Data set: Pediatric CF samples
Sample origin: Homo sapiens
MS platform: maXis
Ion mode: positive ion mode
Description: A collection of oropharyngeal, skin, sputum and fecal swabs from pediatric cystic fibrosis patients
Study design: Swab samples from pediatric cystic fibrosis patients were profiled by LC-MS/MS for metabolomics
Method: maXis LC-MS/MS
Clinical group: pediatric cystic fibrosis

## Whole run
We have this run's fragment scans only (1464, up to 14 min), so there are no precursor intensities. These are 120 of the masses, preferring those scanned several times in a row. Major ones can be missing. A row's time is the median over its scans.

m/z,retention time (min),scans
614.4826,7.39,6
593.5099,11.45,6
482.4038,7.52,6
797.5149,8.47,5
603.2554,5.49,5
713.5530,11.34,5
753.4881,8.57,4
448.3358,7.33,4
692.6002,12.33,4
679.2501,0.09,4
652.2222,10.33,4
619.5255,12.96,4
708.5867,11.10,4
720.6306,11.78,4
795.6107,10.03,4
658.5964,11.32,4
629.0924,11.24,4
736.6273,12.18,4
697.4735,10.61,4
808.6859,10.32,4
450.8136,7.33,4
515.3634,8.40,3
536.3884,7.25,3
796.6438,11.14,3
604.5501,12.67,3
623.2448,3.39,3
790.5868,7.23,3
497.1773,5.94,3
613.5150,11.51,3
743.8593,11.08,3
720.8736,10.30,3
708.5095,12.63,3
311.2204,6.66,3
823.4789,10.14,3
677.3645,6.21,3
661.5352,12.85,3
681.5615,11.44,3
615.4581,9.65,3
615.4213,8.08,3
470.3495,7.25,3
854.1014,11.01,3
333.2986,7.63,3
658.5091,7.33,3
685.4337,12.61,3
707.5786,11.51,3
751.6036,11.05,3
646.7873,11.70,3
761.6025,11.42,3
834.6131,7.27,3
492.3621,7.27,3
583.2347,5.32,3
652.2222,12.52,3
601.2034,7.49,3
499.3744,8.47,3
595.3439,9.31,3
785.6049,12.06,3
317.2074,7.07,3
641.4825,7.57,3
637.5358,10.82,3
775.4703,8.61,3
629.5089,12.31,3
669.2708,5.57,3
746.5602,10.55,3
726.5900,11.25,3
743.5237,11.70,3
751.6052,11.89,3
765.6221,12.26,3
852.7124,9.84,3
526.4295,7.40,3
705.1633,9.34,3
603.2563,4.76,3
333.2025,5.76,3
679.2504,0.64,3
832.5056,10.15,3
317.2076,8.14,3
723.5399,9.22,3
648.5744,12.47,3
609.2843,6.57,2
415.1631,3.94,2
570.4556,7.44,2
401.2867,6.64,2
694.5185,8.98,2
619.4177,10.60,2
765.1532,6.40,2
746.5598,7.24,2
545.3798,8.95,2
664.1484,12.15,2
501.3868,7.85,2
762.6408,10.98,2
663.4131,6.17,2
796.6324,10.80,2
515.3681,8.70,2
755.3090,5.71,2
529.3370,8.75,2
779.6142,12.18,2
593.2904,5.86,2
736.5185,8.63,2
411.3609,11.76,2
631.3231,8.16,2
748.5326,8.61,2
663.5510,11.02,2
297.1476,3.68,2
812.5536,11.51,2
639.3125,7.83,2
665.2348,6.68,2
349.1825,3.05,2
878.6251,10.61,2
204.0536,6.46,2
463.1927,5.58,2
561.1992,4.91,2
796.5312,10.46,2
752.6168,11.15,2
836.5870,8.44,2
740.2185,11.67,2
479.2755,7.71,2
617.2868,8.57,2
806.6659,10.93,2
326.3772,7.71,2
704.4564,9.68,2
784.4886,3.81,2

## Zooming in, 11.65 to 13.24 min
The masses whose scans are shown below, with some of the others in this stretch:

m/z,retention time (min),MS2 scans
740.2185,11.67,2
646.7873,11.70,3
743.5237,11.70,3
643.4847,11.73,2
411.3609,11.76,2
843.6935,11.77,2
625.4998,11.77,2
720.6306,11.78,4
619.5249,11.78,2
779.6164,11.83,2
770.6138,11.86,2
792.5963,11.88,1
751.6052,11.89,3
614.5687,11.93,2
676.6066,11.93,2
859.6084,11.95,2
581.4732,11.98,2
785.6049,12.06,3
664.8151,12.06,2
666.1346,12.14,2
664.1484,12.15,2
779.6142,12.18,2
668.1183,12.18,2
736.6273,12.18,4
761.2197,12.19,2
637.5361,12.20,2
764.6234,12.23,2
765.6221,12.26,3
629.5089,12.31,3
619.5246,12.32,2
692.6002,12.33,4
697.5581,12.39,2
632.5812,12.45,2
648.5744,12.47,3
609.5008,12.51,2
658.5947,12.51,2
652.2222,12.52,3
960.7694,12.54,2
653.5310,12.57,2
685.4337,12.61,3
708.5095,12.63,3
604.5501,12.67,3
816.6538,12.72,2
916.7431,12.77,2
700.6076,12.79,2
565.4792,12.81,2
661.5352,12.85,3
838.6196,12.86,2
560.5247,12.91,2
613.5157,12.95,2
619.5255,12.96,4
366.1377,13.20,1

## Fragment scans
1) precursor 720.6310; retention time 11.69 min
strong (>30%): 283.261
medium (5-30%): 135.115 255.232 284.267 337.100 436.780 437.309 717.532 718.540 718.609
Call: Ion formula probably C41H86NO8+. A better scan would help confirm this.
Possible structures for C41H82O8 [M+NH4]+ (probability):
- CCCCCCCCCCCCCCCC(=O)OCCOCCOCCOCCOCCOCCOCCCCCCCCCCCCC: 0.40
- something else: 0.60
Assigned peaks:
- 437.309: C22H45O8+
- 283.261: C18H35O2+
- 255.232: C16H31O2+

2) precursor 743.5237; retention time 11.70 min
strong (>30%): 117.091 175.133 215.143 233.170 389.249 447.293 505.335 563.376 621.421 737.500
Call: By mass alone: 117.091 C6H13O2+.

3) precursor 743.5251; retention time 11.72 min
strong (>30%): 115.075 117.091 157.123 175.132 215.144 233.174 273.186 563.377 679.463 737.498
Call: By mass alone: 157.123 C9H17O2+, 117.091 C6H13O2+.

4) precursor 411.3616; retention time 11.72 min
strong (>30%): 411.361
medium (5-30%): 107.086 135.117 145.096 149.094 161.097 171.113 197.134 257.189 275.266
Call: Ion formula probably C29H47O+.

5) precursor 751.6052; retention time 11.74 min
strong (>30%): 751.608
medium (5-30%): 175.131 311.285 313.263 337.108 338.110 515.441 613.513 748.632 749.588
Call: No annotation.

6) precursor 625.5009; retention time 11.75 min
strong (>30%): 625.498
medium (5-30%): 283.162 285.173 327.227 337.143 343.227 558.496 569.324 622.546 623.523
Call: Not annotated.

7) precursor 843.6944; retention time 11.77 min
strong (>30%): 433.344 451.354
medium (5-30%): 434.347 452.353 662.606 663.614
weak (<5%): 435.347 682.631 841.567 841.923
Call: Ion formula probably C58H92NaO2+.

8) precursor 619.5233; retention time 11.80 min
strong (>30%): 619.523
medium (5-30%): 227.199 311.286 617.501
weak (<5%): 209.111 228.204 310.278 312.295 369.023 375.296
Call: Ion formula probably C37H72NaO5+. This ion alone may not settle the call.

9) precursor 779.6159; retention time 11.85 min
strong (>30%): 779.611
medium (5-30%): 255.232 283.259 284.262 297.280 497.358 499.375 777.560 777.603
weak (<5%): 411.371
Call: Unknown.

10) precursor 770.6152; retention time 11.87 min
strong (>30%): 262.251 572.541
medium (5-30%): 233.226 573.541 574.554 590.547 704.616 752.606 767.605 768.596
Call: Ion C44H84NO9+, likely [M+H]+ of C44H83NO9; structure open. A better scan would help confirm this.
Assigned peaks:
- 590.547: C38H72NO3+
- 574.554: C38H72NO2+
- 572.541: C38H70NO2+
- 262.251: C18H32N+
- 233.226: C17H29+

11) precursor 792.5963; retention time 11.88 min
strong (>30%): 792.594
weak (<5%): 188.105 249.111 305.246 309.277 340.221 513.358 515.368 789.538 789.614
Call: Comes out with scan 10, and the two masses fit one molecule, C44H83NO9, as [M+H]+ there and [M+Na]+ here. Tentatively the lipid HexCer 38:2;O3 (C44H83NO9, [M+Na]+). This ion alone may not settle the call.
Assigned peaks:
- 792.594: precursor
- 515.368: C30H52NaO5+
- 305.246: C20H33O2+
- 249.111: C14H17O4+
- 188.105: C10H15NNaO+

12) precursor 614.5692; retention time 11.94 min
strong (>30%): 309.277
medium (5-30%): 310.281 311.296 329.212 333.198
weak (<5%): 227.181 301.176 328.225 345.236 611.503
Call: Ion C37H76NO5+, likely [M+NH4]+ of C37H72O5; structure open.
Assigned peaks:
- 309.277: C20H37O2+

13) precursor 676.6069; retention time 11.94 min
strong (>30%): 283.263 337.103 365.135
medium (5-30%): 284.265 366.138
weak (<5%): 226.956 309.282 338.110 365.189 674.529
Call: Ion formula probably C39H82NO7+.

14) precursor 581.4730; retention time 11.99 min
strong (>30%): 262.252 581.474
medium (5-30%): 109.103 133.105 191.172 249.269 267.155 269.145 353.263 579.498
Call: Ion formula probably C33H66NaO6+. This ion alone may not settle the call.

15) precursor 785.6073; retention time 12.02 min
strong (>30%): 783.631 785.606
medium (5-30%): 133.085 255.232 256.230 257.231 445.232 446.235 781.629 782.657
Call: No annotation.

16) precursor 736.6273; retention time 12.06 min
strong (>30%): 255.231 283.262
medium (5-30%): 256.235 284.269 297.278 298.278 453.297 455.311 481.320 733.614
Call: Unknown.

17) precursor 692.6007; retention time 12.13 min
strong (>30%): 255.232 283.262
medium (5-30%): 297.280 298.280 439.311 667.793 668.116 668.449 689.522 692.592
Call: Tentative formulas, best first: C39H82NO8+ 0.12.

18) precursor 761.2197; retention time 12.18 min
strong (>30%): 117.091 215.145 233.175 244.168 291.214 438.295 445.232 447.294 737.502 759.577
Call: By mass alone: 117.091 C6H13O2+.

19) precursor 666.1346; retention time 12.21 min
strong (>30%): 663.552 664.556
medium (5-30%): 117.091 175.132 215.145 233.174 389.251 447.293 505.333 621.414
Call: By mass alone: 117.091 C6H13O2+.

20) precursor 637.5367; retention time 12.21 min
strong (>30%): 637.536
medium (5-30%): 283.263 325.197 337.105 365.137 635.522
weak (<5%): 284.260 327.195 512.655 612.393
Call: Ion formula probably C39H73O6+. A better scan would help confirm this.

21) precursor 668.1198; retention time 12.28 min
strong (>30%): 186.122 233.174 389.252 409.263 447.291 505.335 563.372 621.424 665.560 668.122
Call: Not annotated.

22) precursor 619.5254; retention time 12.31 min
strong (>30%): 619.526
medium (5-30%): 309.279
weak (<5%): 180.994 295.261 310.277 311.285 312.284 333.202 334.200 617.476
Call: Ion formula probably C39H71O5+. A better scan would help confirm this.

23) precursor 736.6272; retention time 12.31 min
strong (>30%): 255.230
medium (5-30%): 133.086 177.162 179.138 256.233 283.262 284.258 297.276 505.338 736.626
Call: By mass alone: 133.086 C6H13O3+.

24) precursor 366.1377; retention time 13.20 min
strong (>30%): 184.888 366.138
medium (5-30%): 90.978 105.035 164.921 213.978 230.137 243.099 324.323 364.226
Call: Not annotated.

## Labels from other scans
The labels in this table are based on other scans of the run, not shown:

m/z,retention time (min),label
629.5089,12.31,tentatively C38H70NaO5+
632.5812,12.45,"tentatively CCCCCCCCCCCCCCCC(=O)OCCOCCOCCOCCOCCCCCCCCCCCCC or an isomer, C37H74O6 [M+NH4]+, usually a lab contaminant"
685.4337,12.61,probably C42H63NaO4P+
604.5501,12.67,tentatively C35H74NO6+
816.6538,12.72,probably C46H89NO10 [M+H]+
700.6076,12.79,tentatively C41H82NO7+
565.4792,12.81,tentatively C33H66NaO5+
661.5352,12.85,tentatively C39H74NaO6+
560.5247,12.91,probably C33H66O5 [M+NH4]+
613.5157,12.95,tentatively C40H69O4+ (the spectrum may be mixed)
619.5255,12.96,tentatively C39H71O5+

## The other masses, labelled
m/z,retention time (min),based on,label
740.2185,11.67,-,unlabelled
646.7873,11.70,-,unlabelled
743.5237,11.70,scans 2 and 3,unlabelled
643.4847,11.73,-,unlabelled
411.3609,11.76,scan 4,tentatively C29H47O+
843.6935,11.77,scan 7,tentatively C58H92NaO2+
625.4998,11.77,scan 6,unlabelled
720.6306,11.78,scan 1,tentatively C41H86NO8+
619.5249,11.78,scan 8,tentatively C37H72NaO5+
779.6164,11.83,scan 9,unlabelled
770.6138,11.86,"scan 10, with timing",probably [M+H]+ of the molecule that gives 792.5963 (tentatively HexCer 38:2;O3)
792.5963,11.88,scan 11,"tentatively HexCer 38:2;O3, C44H83NO9 [M+Na]+"
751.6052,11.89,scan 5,unlabelled
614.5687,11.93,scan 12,probably C37H72O5 [M+NH4]+
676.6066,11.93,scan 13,tentatively C39H82NO7+
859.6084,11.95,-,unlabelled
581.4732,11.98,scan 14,tentatively C33H66NaO6+
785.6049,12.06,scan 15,unlabelled
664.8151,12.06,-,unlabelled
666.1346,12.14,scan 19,unlabelled
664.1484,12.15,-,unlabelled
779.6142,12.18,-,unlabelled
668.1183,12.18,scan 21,unlabelled
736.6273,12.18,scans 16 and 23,unlabelled
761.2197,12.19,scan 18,unlabelled
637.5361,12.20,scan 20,tentatively C39H73O6+
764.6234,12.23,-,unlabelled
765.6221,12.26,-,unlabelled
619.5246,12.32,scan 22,tentatively C39H71O5+
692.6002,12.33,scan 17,unlabelled
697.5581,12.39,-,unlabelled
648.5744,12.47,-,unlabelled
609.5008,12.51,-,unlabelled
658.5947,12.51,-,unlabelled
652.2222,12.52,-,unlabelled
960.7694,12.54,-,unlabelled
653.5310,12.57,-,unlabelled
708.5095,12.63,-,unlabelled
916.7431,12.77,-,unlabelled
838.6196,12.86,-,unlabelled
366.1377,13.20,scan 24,unlabelled

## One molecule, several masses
- At 11.88 min, 2 masses probably come from one molecule, tentatively HexCer 38:2;O3 (C44H83NO9): 792.5963 [M+Na]+ and 770.6138 [M+H]+.